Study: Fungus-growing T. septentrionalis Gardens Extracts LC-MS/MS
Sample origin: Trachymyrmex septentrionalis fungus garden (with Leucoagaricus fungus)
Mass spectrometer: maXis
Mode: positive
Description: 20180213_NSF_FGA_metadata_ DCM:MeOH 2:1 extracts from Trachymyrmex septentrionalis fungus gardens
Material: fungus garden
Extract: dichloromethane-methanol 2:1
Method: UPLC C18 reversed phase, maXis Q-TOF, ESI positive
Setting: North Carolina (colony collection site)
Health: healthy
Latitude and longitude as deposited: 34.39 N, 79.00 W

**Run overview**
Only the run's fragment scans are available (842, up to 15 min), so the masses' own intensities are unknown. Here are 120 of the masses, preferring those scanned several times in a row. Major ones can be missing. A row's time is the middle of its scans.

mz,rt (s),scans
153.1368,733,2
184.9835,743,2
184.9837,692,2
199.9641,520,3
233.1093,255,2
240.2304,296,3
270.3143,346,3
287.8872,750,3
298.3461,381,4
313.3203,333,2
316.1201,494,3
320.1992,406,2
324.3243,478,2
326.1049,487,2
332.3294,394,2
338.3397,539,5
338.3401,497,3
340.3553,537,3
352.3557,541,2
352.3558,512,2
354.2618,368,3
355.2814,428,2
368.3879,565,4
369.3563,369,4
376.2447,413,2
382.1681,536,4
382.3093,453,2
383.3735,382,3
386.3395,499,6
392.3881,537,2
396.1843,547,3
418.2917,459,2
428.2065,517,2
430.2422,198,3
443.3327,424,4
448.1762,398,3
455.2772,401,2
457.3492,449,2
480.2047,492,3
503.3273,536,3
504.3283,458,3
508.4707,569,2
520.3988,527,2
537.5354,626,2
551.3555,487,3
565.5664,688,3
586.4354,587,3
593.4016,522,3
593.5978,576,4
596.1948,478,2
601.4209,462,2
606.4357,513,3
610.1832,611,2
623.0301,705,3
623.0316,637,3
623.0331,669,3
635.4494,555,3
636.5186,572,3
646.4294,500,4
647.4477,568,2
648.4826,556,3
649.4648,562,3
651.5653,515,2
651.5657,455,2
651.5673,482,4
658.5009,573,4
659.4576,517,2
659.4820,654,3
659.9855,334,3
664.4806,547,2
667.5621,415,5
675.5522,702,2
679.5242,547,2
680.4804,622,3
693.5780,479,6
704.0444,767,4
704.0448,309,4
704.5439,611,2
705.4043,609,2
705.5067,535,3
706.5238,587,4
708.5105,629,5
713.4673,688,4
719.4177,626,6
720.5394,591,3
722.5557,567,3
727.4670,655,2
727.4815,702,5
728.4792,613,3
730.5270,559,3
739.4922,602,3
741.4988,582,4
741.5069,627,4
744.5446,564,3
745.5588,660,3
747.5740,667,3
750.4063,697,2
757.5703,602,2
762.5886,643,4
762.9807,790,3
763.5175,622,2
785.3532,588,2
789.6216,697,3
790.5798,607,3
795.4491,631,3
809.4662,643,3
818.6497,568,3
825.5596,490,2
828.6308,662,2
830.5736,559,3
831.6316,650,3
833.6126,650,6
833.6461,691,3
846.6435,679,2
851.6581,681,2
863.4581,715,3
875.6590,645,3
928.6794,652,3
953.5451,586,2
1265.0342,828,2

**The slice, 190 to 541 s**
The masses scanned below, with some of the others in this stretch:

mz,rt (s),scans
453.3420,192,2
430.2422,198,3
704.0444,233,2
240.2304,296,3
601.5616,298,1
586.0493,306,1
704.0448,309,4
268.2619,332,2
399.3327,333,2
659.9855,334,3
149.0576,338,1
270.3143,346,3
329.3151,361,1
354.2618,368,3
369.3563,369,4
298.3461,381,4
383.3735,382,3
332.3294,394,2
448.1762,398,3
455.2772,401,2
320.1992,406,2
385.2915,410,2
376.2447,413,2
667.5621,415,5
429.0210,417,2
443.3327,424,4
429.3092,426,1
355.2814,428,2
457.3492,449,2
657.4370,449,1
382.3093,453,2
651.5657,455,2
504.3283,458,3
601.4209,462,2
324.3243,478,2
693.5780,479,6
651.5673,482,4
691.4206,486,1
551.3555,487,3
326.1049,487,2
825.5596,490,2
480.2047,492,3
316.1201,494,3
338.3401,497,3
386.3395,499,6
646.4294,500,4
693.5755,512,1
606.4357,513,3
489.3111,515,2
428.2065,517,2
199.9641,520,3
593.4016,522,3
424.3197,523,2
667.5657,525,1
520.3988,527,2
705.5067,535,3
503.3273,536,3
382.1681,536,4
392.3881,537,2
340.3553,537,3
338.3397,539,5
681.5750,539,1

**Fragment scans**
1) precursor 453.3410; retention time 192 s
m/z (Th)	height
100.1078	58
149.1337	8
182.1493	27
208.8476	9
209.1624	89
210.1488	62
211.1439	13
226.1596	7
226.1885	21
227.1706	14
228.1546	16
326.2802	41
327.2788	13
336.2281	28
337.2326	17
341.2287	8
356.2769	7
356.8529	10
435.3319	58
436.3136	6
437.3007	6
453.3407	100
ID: Ion formula C24H45N4O4+; adduct and structure open.
Peak assignments:
149.1337 C11H17+
209.1624 C7H21N4O3+
210.1488 C12H20NO2+
211.1439 C11H19N2O2+
226.1596 C16H20N+
326.2802 C18H36N3O2+
327.2788 C22H35N2+
336.2281 C18H30N3O3+
435.3319 C24H43N4O3+
453.3407 C24H45N4O4+ (precursor)

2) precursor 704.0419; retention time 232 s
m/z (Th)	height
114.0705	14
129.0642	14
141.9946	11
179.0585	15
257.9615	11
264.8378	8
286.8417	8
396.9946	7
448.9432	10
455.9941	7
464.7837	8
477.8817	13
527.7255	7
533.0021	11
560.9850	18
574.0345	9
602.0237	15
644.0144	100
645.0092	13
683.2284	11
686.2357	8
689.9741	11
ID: Level 4: C19H21ClF3N3O20 | [M+H]+.
Peak assignments:
114.0705 C6H9FN+
129.0642 C3H8F3N2+
179.0585 C6H12ClN2O2+
644.0144 C18H18ClF3NO19+
645.0092 C17H17ClF3N2O19+

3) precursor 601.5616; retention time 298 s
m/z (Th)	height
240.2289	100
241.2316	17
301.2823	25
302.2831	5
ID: Ion formula probably C34H73N4O4+. This ion alone may not settle the call.

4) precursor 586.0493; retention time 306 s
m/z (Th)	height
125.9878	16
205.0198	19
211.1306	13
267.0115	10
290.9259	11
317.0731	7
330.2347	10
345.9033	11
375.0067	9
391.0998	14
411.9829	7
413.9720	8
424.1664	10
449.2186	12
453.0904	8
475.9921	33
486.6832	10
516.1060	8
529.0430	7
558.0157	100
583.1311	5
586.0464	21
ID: Ion formula probably C25H22BrClN5O5+.
Peak assignments:
125.9878 C6H3ClO+•
391.0998 C23H18ClNO3+•
453.0904 C22H22BrN4O2+
558.0157 C23H18BrClN5O5+
586.0464 C25H22BrClN5O5+ (precursor)

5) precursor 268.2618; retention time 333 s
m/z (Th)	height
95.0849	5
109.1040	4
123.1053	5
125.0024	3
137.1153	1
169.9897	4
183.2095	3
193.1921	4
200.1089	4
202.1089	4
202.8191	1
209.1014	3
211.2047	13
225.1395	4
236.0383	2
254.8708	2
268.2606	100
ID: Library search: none. Formula candidates: C17H34NO+, score 0.30.

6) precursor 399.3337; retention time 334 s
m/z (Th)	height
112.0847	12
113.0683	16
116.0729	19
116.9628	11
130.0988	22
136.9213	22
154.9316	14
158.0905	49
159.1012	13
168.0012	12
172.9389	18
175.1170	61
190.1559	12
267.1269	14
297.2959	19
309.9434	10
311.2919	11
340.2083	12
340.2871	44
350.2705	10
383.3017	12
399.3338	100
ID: Likely formula C21H42N4O3 ([M+H]+, ion C21H43N4O3+).

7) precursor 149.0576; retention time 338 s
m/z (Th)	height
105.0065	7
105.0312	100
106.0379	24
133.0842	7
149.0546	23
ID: Ion formula probably C7H10NaO2+.
Peak assignments:
105.0312 C5H6NaO+

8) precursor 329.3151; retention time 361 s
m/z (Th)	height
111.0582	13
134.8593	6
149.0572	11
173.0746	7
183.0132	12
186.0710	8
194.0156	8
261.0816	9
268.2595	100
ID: Ion formula probably C19H41N2O2+. Some main peaks are unassigned, so the spectrum may be mixed.

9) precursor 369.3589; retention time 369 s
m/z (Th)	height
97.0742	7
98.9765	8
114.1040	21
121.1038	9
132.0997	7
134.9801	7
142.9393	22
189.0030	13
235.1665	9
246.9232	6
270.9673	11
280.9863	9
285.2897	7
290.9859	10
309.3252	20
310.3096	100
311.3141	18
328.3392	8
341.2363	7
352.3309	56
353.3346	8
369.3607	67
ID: Likely formula C21H44N4O ([M+H]+, ion C21H45N4O+).
Peak assignments:
285.2897 C17H37N2O+
309.3252 C20H41N2+
310.3096 C20H40NO+
352.3309 C21H42N3O+
369.3607 C21H45N4O+ (precursor)
Ranked candidates for C21H44N4O [M+H]+:
N-[4-(diaminomethylideneamino)butyl]hexadecanamide, CCCCCCCCCCCCCCCC(=O)NCCCCN=C(N)N, p=14%
not listed, p=86%

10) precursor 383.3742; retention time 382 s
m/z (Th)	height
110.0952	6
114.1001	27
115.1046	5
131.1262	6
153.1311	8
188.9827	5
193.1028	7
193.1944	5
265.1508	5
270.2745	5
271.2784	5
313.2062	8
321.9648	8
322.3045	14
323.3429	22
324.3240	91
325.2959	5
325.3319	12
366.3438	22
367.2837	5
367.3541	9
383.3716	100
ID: Likely formula C22H46N4O ([M+H]+, ion C22H47N4O+). This scan alone may not settle the call.
Peak assignments:
193.1944 C14H25+
323.3429 C21H43N2+
325.2959 C18H37N4O+
325.3319 C19H41N4+
383.3716 C22H47N4O+ (precursor)
Ranked candidates for C22H46N4O [M+H]+:
CCCCCCCCCCCCCCCCC(=O)NCCCCNC(=N)N (in silico), p=7%
5-(diaminomethylideneamino)-N-hexadecylpentanamide, CCCCCCCCCCCCCCCCNC(=O)CCCCN=C(N)N, p=3%
not listed, p=90%

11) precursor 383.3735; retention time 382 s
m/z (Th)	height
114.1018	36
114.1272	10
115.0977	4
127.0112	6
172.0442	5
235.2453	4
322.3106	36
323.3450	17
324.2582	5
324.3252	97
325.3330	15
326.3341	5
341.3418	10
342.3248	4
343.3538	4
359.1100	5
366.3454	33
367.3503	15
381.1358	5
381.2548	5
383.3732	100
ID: Likely formula C22H46N4O ([M+H]+, ion C22H47N4O+).
Peak assignments:
114.1018 C5H12N3+
114.1272 C7H16N+
115.0977 C4H11N4+
322.3106 C21H40NO+
323.3450 C21H43N2+
324.3252 C21H42NO+
325.3330 C19H41N4+
366.3454 C22H44N3O+
383.3732 C22H47N4O+ (precursor)
Ranked candidates for C22H46N4O [M+H]+:
CCCCCCCCCCCCCCCCC(=O)NCCCCNC(=N)N (in silico), p=19%
not listed, p=81%

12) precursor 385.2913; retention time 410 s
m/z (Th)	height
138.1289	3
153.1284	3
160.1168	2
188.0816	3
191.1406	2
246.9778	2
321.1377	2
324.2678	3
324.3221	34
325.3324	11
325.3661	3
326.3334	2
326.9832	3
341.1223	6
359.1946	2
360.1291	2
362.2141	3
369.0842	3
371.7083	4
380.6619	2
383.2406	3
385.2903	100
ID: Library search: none. No formula scored well. Fragments with one fitting formula: 153.1284 C10H17O+, 138.1289 C9H16N+.

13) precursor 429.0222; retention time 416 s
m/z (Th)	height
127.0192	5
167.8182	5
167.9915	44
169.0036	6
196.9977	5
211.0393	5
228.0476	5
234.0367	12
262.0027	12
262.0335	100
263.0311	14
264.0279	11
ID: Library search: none. Formula candidates: C10H15N4O11P2+, score 0.22.

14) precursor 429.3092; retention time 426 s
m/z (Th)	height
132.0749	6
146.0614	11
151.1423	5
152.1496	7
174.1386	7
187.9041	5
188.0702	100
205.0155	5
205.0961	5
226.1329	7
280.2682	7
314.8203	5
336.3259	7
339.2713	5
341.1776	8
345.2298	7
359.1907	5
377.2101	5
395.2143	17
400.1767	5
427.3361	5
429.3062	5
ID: Ion formula probably C26H41N2O3+.
Peak assignments:
146.0614 C9H8NO+
188.0702 C11H10NO2+
205.0961 C11H13N2O2+
339.2713 C24H35O+

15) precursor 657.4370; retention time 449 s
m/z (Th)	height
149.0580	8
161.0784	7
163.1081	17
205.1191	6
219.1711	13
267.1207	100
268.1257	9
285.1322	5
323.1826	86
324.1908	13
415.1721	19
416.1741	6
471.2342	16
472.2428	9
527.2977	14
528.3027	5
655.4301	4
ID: Ion formula probably C39H61O8+. This scan alone may not settle the call.

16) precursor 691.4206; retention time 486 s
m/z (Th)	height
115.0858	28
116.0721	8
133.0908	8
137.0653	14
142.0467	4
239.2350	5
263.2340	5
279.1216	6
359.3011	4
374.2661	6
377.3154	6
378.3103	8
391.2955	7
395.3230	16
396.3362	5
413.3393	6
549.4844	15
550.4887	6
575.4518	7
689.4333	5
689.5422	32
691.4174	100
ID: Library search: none. No formula scored well. Fragments with one fitting formula: 115.0858 C5H11N2O+.

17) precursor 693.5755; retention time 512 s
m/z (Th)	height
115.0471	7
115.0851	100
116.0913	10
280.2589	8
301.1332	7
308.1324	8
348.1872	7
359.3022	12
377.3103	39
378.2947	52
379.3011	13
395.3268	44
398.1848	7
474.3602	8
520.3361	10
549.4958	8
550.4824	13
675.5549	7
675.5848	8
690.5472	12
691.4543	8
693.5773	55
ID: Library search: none. No formula scored well.

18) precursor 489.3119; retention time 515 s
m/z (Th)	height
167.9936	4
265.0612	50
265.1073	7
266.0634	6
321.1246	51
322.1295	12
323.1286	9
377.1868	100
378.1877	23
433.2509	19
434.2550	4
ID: Likely formula C29H45O4P ([M+H]+, ion C29H46O4P+).
Peak assignments:
265.0612 C13H14O4P+
321.1246 C17H22O4P+
377.1868 C21H30O4P+
433.2509 C25H38O4P+

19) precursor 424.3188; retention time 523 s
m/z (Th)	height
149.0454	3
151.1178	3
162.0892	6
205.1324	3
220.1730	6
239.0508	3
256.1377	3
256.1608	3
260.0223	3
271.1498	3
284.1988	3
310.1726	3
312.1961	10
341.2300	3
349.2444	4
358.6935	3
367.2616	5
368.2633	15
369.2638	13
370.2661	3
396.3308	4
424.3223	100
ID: Ion formula probably C28H42NO2+. This scan alone may not settle the call.

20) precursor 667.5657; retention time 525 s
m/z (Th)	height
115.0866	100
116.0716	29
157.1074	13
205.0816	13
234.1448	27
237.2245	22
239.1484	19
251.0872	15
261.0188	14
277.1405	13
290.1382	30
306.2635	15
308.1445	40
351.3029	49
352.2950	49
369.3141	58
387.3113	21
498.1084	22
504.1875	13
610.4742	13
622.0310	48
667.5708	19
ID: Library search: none. No formula scored well. Fragments with one fitting formula: 116.0716 C5H10NO2+, 115.0866 C5H11N2O+.

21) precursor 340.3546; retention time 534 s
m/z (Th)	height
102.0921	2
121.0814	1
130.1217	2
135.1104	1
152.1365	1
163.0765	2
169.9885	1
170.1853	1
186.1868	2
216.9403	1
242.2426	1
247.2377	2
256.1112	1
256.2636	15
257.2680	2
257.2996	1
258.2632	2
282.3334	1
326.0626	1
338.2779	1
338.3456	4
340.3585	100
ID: Likely formula C22H45NO ([M+H]+, ion C22H46NO+).
Peak assignments:
102.0921 C5H12NO+
130.1217 C7H16NO+
186.1868 C11H24NO+
256.2636 C16H34NO+
340.3585 C22H46NO+ (precursor)
Ranked candidates for C22H45NO [M+H]+:
N-hexylhexadecanamide, CCCCCCCCCCCCCCCC(=O)NCCCCCC, p=38%
not listed, p=62%

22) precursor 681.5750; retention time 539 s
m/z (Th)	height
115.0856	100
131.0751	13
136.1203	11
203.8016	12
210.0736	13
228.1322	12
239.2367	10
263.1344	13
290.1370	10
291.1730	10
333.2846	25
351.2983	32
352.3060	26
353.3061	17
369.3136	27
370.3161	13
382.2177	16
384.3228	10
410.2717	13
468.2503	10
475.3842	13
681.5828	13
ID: Ion formula probably C40H77N2O6+.
Peak assignments:
115.0856 C5H11N2O+
239.2367 C16H31O+
290.1370 C16H20NO4+
291.1730 C21H23O+
351.2983 C21H39N2O2+
353.3061 C22H41O3+
681.5828 C40H77N2O6+ (precursor)
Ranked candidates for C40H76N2O6 [M+H]+:
CCCCCCCCCCCCCC(CC(=O)NC(CCCN)C(=O)O)OC(=O)C(O)CCCCCCCCC1CC1CCCCCC, p=20%
CCCCCCCCCCCCCC(CC(=O)NC(CCCN)C(=O)O)OC(=O)CC(O)CCCCCCCC1CC1CCCCCC, p=3%
not listed, p=77%

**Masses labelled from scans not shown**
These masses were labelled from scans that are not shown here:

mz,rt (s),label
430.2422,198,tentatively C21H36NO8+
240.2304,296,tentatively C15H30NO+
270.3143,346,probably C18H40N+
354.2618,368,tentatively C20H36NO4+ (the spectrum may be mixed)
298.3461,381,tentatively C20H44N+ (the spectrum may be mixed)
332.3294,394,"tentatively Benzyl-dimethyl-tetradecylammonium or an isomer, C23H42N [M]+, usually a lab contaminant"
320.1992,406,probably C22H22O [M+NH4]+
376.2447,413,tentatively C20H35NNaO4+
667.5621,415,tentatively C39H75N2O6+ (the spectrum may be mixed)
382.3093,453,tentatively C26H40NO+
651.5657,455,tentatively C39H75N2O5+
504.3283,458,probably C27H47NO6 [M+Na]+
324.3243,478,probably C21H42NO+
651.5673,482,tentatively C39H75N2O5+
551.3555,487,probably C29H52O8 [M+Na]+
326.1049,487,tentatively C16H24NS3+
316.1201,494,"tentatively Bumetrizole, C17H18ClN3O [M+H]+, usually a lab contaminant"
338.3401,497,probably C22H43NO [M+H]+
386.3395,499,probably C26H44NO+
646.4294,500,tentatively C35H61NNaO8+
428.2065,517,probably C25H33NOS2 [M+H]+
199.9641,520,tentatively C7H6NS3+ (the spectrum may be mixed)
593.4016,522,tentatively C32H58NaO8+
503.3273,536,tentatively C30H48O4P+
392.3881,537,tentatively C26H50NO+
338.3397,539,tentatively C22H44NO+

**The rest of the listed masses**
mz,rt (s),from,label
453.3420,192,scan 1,C24H45N4O4+
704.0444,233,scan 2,probably C19H21ClF3N3O20 [M+H]+
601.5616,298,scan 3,tentatively C34H73N4O4+
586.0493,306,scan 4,tentatively C25H22BrClN5O5+
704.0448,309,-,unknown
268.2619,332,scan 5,unknown
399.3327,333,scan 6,probably C21H42N4O3 [M+H]+
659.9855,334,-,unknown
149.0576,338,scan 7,tentatively C7H10NaO2+
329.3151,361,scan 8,tentatively C19H41N2O2+ (the spectrum may be mixed)
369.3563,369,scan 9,probably C21H44N4O [M+H]+
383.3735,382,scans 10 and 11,probably C22H46N4O [M+H]+
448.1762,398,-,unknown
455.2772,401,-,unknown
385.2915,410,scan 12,unknown
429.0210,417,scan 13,unknown
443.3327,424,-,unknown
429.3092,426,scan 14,tentatively C26H41N2O3+
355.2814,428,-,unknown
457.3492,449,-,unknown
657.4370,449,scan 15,tentatively C39H61O8+
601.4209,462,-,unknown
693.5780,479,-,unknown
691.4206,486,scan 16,unknown
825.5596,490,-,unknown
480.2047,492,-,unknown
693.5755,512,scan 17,unknown
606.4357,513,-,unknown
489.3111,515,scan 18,probably C29H45O4P [M+H]+
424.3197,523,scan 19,tentatively C28H42NO2+
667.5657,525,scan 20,unknown
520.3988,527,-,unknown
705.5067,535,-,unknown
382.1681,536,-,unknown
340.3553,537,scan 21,probably C22H45NO [M+H]+
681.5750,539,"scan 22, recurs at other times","tentatively C40H77N2O6+ (perhaps background, or a peak's tail)"